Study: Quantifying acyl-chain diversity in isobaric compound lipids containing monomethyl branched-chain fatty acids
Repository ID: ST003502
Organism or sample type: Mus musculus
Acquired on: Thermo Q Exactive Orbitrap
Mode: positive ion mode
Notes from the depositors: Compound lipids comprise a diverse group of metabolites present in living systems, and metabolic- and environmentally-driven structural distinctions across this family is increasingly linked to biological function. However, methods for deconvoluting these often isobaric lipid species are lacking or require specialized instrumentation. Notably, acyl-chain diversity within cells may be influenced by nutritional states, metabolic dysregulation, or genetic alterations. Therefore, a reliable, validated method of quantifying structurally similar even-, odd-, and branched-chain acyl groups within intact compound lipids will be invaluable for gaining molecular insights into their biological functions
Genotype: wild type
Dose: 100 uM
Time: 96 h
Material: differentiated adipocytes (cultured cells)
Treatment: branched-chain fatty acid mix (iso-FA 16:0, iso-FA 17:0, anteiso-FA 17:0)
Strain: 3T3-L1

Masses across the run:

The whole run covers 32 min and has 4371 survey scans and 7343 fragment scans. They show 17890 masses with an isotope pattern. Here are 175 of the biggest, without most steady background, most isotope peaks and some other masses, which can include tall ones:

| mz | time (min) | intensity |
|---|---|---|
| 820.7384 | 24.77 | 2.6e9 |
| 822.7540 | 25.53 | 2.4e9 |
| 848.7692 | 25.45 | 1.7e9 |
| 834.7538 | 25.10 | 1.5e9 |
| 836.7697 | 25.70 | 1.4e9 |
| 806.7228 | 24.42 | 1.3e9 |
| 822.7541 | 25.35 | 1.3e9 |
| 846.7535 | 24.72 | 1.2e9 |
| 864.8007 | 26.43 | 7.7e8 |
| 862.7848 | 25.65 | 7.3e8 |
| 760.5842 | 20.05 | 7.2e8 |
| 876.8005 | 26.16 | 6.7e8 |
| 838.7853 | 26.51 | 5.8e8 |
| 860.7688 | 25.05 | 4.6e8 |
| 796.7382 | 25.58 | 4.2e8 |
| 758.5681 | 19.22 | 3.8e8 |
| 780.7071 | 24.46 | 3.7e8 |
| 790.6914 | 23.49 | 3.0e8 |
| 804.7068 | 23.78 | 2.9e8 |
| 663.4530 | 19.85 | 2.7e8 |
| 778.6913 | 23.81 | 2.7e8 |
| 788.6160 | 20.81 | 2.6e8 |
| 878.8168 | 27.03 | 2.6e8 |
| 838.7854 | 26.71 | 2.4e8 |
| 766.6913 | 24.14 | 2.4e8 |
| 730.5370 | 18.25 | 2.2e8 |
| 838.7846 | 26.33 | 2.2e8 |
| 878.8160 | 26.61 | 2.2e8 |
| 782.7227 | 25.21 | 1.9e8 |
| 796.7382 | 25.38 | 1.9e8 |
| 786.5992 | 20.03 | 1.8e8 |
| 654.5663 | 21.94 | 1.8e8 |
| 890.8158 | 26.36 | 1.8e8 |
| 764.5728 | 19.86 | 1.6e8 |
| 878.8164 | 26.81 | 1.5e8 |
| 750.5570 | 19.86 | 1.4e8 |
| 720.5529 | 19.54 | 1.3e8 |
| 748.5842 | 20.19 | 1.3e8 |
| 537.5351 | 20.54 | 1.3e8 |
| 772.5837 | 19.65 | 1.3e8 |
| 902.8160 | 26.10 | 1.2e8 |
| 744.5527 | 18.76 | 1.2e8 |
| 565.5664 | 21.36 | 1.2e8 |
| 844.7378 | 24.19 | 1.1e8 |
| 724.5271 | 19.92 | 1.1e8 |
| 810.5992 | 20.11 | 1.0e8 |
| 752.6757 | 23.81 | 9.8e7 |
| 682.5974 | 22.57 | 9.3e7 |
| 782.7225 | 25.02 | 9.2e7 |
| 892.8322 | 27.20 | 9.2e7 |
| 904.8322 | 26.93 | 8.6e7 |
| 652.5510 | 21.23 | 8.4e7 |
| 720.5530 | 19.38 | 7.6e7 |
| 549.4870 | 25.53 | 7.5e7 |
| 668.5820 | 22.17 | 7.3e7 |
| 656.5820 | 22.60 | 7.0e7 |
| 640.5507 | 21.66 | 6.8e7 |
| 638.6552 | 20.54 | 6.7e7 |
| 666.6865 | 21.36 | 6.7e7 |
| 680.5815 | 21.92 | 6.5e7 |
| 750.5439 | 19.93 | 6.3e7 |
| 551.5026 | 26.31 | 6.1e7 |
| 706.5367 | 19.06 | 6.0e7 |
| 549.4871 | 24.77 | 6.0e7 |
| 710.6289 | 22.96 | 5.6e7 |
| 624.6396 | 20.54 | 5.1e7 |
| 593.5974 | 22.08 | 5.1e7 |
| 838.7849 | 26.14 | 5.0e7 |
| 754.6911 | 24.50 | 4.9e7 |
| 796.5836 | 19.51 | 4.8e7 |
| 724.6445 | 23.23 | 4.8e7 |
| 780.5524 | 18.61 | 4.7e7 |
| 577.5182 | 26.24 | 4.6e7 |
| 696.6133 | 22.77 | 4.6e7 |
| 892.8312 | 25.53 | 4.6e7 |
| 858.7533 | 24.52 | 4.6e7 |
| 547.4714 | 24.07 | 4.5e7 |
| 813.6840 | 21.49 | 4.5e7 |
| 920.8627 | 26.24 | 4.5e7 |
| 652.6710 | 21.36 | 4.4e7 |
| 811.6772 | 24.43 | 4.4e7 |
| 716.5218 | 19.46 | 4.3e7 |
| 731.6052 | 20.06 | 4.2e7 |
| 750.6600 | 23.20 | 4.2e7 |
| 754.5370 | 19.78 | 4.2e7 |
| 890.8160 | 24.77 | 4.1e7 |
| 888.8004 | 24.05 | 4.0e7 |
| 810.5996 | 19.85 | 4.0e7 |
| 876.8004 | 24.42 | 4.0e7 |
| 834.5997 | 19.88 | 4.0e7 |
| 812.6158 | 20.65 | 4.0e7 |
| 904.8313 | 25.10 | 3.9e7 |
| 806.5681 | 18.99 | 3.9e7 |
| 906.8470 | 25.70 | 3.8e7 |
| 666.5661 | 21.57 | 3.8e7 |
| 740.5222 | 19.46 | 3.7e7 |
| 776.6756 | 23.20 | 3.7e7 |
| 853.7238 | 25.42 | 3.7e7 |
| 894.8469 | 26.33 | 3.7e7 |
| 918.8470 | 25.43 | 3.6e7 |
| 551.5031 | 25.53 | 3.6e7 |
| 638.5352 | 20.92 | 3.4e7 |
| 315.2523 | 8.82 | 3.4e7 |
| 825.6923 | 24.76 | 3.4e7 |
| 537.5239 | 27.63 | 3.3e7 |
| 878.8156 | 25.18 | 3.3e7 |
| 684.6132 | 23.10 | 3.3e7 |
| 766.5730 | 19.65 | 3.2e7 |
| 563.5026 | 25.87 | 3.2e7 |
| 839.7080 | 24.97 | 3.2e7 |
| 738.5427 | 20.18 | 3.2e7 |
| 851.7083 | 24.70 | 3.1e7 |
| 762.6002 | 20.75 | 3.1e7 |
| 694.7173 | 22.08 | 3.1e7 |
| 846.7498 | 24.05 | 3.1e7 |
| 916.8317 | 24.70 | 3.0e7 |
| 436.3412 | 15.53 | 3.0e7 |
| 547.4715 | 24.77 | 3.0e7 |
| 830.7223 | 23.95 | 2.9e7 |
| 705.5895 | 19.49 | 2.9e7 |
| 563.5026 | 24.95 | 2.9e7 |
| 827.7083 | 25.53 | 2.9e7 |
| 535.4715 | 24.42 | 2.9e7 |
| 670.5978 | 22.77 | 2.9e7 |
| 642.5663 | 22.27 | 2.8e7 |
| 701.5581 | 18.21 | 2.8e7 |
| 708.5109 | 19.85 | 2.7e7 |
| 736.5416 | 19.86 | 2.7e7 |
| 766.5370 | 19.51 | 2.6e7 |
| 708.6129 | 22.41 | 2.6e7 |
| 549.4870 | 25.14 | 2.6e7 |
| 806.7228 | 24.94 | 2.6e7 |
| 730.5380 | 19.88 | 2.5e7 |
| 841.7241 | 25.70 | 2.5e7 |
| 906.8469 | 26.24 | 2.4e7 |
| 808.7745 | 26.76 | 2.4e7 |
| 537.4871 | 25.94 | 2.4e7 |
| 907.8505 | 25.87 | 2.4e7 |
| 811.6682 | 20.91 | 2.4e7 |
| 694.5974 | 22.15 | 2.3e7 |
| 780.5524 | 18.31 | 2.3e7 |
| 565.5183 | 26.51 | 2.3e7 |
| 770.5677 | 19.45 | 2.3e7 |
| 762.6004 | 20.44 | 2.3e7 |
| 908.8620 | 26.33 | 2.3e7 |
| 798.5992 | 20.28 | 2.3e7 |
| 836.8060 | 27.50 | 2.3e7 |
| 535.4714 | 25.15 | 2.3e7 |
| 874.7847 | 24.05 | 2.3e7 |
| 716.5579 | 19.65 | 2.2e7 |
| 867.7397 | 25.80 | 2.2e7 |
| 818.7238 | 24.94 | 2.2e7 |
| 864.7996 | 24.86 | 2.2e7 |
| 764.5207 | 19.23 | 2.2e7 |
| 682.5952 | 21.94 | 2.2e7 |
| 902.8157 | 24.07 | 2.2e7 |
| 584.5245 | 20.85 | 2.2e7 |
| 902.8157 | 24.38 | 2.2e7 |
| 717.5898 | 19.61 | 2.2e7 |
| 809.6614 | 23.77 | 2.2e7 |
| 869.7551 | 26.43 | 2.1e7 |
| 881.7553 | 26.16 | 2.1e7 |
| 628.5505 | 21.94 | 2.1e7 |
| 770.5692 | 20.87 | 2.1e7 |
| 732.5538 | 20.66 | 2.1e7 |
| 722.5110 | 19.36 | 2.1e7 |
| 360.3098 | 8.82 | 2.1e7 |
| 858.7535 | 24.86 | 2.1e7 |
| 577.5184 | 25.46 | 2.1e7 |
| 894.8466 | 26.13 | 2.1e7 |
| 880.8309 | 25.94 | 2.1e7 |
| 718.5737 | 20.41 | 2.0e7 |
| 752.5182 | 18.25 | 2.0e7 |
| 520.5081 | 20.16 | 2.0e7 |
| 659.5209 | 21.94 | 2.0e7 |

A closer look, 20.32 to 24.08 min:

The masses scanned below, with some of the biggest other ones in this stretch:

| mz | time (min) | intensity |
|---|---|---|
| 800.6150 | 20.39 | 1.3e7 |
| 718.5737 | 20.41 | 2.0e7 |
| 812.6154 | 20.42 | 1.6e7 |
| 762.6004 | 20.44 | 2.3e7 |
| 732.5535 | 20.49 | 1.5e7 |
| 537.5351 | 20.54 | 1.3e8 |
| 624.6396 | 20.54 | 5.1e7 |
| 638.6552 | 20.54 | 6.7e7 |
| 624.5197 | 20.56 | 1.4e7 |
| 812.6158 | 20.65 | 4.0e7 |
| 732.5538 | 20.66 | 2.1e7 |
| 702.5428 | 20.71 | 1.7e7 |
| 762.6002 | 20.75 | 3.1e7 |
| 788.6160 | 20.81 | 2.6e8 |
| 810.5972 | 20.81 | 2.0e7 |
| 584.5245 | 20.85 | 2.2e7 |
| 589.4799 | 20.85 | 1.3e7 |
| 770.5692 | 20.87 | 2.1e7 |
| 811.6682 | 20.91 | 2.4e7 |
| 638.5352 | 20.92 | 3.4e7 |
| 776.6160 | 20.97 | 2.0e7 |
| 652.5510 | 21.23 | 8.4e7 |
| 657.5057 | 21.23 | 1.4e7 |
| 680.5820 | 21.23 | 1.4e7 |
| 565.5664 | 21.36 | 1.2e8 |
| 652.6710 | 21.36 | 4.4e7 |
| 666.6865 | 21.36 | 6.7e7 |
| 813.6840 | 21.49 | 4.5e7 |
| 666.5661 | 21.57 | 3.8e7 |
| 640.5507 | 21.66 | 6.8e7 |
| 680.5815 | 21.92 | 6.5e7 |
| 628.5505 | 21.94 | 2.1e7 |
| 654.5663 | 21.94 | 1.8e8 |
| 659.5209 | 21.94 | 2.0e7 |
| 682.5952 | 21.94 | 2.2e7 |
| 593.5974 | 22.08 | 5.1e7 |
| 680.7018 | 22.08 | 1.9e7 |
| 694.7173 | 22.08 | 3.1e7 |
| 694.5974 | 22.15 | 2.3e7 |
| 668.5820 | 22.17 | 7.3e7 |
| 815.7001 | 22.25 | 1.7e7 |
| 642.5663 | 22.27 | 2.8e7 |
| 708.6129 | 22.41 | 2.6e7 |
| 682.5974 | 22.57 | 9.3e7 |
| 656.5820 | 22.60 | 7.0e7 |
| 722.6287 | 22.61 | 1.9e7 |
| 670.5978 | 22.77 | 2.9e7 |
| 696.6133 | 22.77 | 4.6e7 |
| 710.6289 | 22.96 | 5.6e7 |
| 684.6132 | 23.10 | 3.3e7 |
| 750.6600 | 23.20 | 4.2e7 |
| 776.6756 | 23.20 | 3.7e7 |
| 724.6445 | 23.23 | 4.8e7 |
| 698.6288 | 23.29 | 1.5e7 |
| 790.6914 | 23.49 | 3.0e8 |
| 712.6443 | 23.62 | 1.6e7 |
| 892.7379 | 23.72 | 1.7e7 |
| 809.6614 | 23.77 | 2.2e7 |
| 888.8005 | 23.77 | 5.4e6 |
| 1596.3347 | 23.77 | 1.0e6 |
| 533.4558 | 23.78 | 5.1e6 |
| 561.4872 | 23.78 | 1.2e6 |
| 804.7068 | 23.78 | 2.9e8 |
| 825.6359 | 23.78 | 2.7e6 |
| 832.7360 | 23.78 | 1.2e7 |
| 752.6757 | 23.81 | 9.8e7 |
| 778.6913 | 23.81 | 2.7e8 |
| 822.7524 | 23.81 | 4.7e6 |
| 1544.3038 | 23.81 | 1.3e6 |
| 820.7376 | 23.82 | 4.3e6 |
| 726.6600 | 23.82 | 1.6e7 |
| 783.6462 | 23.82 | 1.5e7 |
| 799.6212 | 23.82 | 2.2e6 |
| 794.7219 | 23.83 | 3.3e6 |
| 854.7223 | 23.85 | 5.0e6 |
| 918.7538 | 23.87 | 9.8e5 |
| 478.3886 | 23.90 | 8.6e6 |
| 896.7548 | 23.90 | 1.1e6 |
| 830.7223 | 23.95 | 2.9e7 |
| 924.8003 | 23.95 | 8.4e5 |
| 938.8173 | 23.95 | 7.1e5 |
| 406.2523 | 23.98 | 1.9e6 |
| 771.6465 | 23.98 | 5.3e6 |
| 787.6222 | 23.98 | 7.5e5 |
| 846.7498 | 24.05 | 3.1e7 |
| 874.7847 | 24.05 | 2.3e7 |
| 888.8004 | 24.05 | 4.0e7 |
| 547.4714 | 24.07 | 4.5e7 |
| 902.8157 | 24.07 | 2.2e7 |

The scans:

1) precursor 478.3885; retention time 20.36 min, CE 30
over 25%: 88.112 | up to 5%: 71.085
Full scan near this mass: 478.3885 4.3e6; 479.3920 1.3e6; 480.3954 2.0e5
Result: Best ion formula, uncertain: C29H52NO4+.
Annotated peaks: 88.112: C5H14N+

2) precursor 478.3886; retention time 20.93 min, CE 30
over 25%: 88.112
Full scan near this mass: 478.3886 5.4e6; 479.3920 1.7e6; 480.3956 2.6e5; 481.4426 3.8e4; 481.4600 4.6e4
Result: Best ion formula, uncertain: C29H52NO4+.
Annotated peaks: 88.112: C5H14N+

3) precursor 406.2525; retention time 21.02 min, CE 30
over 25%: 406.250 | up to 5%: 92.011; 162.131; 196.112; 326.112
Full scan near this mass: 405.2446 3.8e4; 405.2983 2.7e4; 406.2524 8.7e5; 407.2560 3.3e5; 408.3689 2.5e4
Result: The ion is C30H32N+. This scan alone may not settle the call.

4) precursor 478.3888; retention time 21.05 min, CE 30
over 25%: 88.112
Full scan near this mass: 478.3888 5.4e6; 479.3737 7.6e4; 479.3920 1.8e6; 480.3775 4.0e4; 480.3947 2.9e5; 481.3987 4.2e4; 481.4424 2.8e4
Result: Best ion formula, uncertain: C29H52NO4+.
Annotated peaks: 88.112: C5H14N+

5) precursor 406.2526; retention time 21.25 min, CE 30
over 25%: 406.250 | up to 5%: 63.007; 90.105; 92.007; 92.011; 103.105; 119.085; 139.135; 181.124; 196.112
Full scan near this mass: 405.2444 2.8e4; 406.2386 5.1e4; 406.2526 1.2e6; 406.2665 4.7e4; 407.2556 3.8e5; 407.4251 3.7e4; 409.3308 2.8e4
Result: The ion is C30H32N+. This scan alone may not settle the call.

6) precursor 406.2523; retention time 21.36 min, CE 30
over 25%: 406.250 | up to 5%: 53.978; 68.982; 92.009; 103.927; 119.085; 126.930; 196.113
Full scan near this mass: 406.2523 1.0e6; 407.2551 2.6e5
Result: The ion is C30H32N+. This scan alone may not settle the call.

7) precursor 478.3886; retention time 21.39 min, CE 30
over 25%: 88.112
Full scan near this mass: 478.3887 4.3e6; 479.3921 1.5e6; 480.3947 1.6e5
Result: Best ion formula, uncertain: C29H52NO4+.
Annotated peaks: 88.112: C5H14N+

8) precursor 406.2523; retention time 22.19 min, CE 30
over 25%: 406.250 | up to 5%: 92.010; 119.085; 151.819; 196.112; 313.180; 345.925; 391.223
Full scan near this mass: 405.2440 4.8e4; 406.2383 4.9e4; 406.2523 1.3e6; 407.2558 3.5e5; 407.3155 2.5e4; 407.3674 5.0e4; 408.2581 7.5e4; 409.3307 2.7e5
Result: The ion is C30H32N+. This scan alone may not settle the call.

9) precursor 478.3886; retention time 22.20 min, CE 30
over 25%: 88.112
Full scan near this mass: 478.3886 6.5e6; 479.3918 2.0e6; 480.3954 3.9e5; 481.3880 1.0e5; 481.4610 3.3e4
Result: Best ion formula, uncertain: C29H52NO4+.
Annotated peaks: 88.112: C5H14N+

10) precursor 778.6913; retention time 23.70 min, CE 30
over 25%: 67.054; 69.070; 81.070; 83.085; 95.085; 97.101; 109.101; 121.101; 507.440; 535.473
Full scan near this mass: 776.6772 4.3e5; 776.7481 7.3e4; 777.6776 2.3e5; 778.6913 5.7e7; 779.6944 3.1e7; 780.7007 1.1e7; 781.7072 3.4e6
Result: Lipid: TG 45:2 (C48H88O6, [M+NH4]+).
Annotated peaks: 67.054: C5H7+ | 69.070: C5H9+ | 81.070: C6H9+ | 83.085: C6H11+ | 95.085: C7H11+ | 97.101: C7H13+ | 109.101: C8H13+ | 121.101: C9H13+ | 507.440: C32H59O4+ | 535.473: C34H63O4+

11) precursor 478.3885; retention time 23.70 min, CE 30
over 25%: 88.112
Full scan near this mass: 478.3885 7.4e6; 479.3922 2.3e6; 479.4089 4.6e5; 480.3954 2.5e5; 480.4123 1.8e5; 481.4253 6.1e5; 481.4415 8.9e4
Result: Best ion formula, uncertain: C29H52NO4+.
Annotated peaks: 88.112: C5H14N+

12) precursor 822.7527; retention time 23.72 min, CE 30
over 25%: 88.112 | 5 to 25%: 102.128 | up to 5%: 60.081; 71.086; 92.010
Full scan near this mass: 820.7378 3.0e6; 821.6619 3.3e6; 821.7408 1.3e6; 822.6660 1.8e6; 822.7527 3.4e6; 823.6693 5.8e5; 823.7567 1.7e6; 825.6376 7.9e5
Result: Best ion formula, uncertain: C51H100NO6+. Class: Glycerolipids.

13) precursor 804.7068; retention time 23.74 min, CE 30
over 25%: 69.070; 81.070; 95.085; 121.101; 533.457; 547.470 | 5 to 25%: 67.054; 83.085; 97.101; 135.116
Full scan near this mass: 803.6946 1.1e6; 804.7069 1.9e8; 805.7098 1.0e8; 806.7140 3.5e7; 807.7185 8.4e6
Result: triacylglycerol; TG 47:3; C50H90O6; [M+NH4]+. Sum composition; the individual chains are not resolved.
Annotated peaks: 67.054: C5H7+ | 69.070: C5H9+ | 81.070: C6H9+ | 83.085: C6H11+ | 95.085: C7H11+ | 97.101: C7H13+ | 121.101: C9H13+ | 135.116: C10H15+ | 547.470: C35H63O4+

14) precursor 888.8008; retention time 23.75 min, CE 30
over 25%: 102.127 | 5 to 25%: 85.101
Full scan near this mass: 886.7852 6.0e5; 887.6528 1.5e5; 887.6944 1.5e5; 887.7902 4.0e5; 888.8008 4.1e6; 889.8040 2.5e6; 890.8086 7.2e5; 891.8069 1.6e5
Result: Best ion formula, uncertain: C56H106NO6+.
Annotated peaks: 85.101: C6H13+

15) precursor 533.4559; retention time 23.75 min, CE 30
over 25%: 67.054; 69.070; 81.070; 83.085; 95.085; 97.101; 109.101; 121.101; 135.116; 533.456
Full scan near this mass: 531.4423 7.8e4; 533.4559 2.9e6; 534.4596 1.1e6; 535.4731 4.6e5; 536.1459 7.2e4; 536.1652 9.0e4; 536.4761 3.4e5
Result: Best ion formula, uncertain: C34H61O4+.
Annotated peaks: 67.054: C5H7+ | 69.070: C5H9+ | 81.070: C6H9+ | 83.085: C6H11+ | 95.085: C7H11+ | 97.101: C7H13+ | 109.101: C8H13+ | 121.101: C9H13+ | 135.116: C10H15+ | 533.456: precursor

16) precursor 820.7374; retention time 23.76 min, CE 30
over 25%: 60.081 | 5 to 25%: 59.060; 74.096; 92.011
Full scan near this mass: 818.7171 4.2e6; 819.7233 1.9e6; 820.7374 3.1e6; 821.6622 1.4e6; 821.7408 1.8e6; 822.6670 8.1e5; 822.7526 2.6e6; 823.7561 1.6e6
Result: Best ion formula, uncertain: C51H98NO6+.

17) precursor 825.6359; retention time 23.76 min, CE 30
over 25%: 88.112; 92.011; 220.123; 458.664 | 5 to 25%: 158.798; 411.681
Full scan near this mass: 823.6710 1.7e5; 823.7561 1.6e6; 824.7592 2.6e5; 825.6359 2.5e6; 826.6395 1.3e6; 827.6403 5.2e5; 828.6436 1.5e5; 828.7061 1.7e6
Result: Comes out with scan 13, and the two masses fit one molecule, C50H90O6, as [M+NH4]+ there and [M+K]+ here. So this ion is probably C50H90KO6+.

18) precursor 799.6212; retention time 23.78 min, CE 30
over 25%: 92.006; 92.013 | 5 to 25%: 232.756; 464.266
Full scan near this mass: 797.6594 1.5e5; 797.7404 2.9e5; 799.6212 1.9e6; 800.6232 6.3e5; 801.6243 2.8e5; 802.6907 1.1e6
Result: Comes out with scan 10, and together they fit one molecule, C48H88O6, as [M+NH4]+ there and [M+K]+ here. The ion is then C48H88KO6+.

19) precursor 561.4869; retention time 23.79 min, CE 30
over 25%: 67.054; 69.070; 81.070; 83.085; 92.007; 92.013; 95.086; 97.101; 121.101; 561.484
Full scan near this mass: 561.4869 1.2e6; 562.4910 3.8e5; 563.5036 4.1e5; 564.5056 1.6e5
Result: Best ion formula, uncertain: C36H65O4+.
Annotated peaks: 67.054: C5H7+ | 69.070: C5H9+ | 81.070: C6H9+ | 83.085: C6H11+ | 95.086: C7H11+ | 97.101: C7H13+ | 121.101: C9H13+ | 561.484: precursor

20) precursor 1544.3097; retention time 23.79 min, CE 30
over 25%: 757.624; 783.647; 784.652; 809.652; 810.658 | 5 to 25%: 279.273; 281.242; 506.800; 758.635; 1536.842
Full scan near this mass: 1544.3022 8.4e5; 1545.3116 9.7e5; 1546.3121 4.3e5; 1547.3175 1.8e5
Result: Comes out with scan 10, and the two masses fit one molecule, C48H88O6, as [M+NH4]+ there and [2M+Na]+ here. So this ion is probably C96H176NaO12+.

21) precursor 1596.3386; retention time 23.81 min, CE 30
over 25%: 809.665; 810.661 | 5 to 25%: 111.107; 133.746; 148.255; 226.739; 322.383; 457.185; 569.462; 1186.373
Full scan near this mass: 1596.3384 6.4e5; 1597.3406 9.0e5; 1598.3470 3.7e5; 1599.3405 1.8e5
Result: Comes out with scan 13, and together they fit one molecule, C50H90O6, as [M+NH4]+ there and [2M+Na]+ here. So this ion is probably C100H180NaO12+.

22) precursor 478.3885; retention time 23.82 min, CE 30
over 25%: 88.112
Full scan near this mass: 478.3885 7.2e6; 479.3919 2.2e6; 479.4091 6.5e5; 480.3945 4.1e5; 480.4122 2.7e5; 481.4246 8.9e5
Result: Best ion formula, uncertain: C29H52NO4+. This scan alone may not settle the call.
Annotated peaks: 88.112: C5H14N+

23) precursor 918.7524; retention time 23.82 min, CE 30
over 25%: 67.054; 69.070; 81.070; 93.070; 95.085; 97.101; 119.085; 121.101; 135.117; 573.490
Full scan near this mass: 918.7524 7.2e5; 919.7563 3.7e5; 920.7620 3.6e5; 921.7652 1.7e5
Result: Best ion formula, uncertain: C59H100NO6+.
Annotated peaks: 67.054: C5H7+ | 69.070: C5H9+ | 81.070: C6H9+ | 93.070: C7H9+ | 95.085: C7H11+ | 97.101: C7H13+ | 119.085: C9H11+ | 121.101: C9H13+ | 135.117: C10H15+ | 573.490: C40H63NO+•

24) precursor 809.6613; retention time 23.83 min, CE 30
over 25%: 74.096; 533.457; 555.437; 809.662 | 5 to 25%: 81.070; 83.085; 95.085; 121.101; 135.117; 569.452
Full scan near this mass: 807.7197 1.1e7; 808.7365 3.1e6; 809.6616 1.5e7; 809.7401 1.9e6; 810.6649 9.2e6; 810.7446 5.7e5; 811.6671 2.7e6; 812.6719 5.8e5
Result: Appears at about the same time as scan 13, and the two masses fit one molecule, C50H90O6, as [M+NH4]+ there and [M+Na]+ here. So this ion is probably C50H90NaO6+.
Annotated peaks: 81.070: C6H9+ | 83.085: C6H11+ | 95.085: C7H11+ | 121.101: C9H13+ | 135.117: C10H15+ | 533.457: C34H61O4+ | 555.437: C34H60NaO4+ | 569.452: C35H62NaO4+ | 809.662: precursor

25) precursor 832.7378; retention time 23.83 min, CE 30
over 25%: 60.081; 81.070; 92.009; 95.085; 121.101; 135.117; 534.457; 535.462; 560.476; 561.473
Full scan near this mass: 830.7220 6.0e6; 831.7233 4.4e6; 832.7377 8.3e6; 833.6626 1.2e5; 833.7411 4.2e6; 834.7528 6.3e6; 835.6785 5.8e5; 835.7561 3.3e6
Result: Best ion formula, uncertain: C52H98NO6+. Class: Glycerolipids.
Annotated peaks: 81.070: C6H9+ | 95.085: C7H11+ | 121.101: C9H13+ | 135.117: C10H15+ | 561.473: C35H63NO4+•

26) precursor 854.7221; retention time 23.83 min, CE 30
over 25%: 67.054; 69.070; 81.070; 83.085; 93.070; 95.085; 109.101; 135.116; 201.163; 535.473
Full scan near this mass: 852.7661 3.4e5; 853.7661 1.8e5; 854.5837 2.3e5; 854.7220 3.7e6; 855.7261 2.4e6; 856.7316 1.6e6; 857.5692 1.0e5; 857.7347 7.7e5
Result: Best ion formula, uncertain: C54H96NO6+.
Annotated peaks: 67.054: C5H7+ | 69.070: C5H9+ | 81.070: C6H9+ | 83.085: C6H11+ | 93.070: C7H9+ | 95.085: C7H11+ | 109.101: C8H13+ | 135.116: C10H15+ | 201.163: C15H21+ | 535.473: C34H63O4+

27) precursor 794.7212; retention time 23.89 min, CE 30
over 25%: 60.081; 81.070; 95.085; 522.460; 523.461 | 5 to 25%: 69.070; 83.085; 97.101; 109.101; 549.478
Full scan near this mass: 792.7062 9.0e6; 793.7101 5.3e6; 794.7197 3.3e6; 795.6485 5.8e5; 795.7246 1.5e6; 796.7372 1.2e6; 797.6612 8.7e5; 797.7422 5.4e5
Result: Best ion formula, uncertain: C49H96NO6+. Class: Glycerolipids.
Annotated peaks: 69.070: C5H9+ | 81.070: C6H9+ | 83.085: C6H11+ | 95.085: C7H11+ | 97.101: C7H13+ | 109.101: C8H13+

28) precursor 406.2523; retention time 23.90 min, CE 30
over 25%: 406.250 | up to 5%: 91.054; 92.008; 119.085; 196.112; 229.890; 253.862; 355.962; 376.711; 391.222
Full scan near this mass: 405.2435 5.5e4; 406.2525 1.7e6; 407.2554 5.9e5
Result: The ion is C30H32N+. This scan alone may not settle the call.

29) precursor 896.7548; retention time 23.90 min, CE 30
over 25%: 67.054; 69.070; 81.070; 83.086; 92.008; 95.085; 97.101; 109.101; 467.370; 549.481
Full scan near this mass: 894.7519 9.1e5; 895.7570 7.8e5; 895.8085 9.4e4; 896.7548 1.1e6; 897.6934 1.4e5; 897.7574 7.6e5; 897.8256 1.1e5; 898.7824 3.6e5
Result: Small ions: 109.101 C8H13+, 97.101 C7H13+, 95.085 C7H11+, 83.086 C6H11+, 81.070 C6H9+, 69.070 C5H9+, 67.054 C5H7+.

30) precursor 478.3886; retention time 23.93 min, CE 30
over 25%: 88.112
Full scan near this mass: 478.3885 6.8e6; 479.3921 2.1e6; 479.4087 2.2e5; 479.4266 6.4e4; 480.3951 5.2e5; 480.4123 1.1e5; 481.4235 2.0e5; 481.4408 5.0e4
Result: Best ion formula, uncertain: C29H52NO4+. Class: Steroids and steroid derivatives. This scan alone may not settle the call.
Annotated peaks: 88.112: C5H14N+

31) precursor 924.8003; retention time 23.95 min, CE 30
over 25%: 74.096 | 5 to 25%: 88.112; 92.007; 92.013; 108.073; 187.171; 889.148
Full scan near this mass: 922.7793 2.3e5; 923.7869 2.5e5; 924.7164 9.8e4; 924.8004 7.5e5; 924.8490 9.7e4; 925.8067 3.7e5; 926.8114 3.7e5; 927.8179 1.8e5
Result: Best ion formula, uncertain: C57H107NNaO6+. This ion alone may not settle the call.
Annotated peaks: 74.096: C4H12N+ | 88.112: C5H14N+

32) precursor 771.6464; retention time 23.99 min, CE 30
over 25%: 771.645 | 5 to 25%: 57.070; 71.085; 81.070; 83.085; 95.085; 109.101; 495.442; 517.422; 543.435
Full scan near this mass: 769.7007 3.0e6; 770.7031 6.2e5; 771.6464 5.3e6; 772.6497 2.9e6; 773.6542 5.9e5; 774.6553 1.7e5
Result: Best ion formula, uncertain: C47H88NaO6+.
Annotated peaks: 57.070: C4H9+ | 71.085: C5H11+ | 81.070: C6H9+ | 83.085: C6H11+ | 95.085: C7H11+ | 109.101: C8H13+ | 517.422: C31H58NaO4+ | 543.435: C33H60NaO4+ | 771.645: precursor

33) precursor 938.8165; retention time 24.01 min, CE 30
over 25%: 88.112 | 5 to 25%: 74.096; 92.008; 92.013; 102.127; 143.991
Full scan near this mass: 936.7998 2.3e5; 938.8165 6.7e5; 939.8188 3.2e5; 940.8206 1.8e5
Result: Best ion formula, uncertain: C60H108NO6+.

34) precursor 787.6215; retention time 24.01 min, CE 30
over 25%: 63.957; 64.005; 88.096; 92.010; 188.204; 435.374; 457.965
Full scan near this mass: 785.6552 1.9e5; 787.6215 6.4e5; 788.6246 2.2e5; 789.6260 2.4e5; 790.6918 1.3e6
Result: The ion is C47H88KO6+. This ion alone may not settle the call. Much of the strong signal is not assigned to this ion.

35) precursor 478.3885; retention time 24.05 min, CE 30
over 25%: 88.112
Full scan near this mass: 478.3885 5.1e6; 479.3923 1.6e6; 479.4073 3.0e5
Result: Best ion formula, uncertain: C29H52NO4+. Class: Steroids and steroid derivatives. This scan alone may not settle the call.
Annotated peaks: 88.112: C5H14N+

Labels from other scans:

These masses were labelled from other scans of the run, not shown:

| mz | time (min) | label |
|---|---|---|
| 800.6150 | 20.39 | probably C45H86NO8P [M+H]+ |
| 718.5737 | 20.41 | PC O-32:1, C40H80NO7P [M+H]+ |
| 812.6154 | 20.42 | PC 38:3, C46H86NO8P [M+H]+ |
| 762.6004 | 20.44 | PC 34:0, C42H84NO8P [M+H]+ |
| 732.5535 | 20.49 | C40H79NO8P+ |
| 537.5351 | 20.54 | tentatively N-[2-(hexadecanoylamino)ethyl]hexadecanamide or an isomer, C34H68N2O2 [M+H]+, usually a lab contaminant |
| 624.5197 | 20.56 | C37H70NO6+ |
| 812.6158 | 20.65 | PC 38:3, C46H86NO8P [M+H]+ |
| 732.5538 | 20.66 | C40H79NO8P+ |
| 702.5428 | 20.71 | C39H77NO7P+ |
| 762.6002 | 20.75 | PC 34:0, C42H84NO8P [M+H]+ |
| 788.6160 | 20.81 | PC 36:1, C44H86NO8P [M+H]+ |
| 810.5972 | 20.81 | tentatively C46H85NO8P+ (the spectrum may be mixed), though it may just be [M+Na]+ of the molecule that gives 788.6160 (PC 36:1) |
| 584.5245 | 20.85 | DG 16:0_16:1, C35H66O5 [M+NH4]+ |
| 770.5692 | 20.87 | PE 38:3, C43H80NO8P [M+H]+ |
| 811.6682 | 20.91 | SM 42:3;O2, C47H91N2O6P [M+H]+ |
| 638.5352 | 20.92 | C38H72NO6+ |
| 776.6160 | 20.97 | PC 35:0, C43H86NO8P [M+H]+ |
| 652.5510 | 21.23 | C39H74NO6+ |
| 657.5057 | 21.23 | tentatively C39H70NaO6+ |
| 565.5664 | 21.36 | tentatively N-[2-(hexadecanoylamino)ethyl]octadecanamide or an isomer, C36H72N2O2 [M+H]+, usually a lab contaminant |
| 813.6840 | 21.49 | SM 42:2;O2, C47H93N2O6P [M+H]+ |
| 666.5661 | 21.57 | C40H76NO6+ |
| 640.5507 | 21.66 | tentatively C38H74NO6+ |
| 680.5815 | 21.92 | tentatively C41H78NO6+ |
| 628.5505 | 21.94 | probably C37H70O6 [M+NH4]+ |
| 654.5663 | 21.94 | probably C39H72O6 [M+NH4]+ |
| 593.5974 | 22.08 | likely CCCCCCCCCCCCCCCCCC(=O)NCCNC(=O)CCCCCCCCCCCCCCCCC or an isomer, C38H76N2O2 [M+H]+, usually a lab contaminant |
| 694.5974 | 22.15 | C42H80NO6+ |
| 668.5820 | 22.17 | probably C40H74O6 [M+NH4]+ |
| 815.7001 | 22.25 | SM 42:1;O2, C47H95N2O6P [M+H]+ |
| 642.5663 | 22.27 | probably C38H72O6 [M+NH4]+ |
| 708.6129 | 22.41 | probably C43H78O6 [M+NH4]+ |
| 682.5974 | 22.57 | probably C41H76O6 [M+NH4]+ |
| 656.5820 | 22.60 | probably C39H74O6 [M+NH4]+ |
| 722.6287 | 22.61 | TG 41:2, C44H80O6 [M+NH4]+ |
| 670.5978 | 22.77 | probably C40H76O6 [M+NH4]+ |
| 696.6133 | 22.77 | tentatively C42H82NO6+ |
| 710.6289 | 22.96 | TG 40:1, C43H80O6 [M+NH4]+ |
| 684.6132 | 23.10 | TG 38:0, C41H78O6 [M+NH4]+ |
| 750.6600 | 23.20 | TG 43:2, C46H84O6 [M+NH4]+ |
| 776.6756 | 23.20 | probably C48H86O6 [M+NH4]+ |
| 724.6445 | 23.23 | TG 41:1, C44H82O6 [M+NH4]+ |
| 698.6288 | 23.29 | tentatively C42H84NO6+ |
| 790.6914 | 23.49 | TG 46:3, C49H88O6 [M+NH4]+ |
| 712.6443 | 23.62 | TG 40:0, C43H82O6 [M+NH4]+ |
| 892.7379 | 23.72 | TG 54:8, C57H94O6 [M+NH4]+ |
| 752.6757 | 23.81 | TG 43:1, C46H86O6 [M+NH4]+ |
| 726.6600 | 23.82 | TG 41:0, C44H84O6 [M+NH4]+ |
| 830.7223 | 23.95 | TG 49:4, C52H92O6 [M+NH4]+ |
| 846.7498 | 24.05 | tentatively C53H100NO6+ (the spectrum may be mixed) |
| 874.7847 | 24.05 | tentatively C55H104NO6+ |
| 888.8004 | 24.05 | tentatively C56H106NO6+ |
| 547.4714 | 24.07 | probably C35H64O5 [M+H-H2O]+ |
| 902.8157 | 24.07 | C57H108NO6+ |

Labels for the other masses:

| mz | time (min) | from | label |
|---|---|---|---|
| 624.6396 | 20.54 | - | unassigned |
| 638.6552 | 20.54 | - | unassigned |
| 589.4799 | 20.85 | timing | probably [M+Na]+ of the molecule that gives 584.5245 (DG 16:0_16:1) |
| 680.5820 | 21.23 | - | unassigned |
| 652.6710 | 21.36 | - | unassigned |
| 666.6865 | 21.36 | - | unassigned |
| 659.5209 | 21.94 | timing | probably [M+Na]+ of the molecule that gives 654.5663 (C39H72O6) |
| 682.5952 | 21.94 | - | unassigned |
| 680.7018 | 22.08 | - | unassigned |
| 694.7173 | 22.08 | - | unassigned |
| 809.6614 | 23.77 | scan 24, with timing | probably [M+Na]+ of the molecule that gives 804.7068 (TG 47:3) |
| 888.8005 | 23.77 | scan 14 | tentatively C56H106NO6+ |
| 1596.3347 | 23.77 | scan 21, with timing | probably [2M+Na]+ of the molecule that gives 804.7068 (TG 47:3) |
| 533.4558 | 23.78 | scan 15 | tentatively C34H61O4+ |
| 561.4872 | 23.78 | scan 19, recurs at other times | tentatively C36H65O4+ (perhaps background, or a peak's tail) |
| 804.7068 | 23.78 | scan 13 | TG 47:3, C50H90O6 [M+NH4]+ |
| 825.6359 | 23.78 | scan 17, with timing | probably [M+K]+ of the molecule that gives 804.7068 (TG 47:3) |
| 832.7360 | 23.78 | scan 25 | tentatively C52H98NO6+ |
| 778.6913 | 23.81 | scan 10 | TG 45:2, C48H88O6 [M+NH4]+ |
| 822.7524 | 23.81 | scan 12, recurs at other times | tentatively C51H100NO6+ (perhaps background, or a peak's tail) |
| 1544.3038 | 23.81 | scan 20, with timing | probably [2M+Na]+ of the molecule that gives 778.6913 (TG 45:2) |
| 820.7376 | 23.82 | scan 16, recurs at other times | tentatively C51H98NO6+ (perhaps background, or a peak's tail) |
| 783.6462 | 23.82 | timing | probably [M+Na]+ of the molecule that gives 778.6913 (TG 45:2) |
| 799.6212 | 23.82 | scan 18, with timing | probably [M+K]+ of the molecule that gives 778.6913 (TG 45:2) |
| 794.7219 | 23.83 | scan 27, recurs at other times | tentatively C49H96NO6+ (perhaps background, or a peak's tail) |
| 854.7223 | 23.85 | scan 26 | tentatively C54H96NO6+ |
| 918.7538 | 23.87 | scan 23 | tentatively C59H100NO6+ |
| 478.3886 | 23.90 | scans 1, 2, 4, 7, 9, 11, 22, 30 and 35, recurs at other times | tentatively C29H52NO4+ (perhaps background, or a peak's tail) |
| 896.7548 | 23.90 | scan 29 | unassigned |
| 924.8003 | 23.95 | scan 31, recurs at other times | tentatively C57H107NNaO6+ (perhaps background, or a peak's tail) |
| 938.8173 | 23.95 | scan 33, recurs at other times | tentatively C60H108NO6+ (perhaps background, or a peak's tail) |
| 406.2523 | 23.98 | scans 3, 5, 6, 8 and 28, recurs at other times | probably C30H32N+ (perhaps background, or a peak's tail) |
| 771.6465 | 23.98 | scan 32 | tentatively C47H88NaO6+ |
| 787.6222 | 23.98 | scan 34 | probably C47H88KO6+ (the spectrum may be mixed) |

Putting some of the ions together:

- At 20.85 min, 2 masses probably come from one molecule, DG 16:0_16:1 (C35H66O5): 584.5245 [M+NH4]+ and 589.4799 [M+Na]+.
- At 21.94 min, 2 masses probably come from one molecule, C39H72O6: 654.5663 [M+NH4]+ and 659.5209 [M+Na]+.
- At 23.78 min, 4 masses probably come from one molecule, TG 47:3 (C50H90O6): 804.7068 [M+NH4]+, 809.6614 [M+Na]+, 825.6359 [M+K]+ and 1596.3347 [2M+Na]+.
- At 23.81 min, 4 masses probably come from one molecule, TG 45:2 (C48H88O6): 778.6913 [M+NH4]+, 783.6462 [M+Na]+, 799.6212 [M+K]+ and 1544.3038 [2M+Na]+.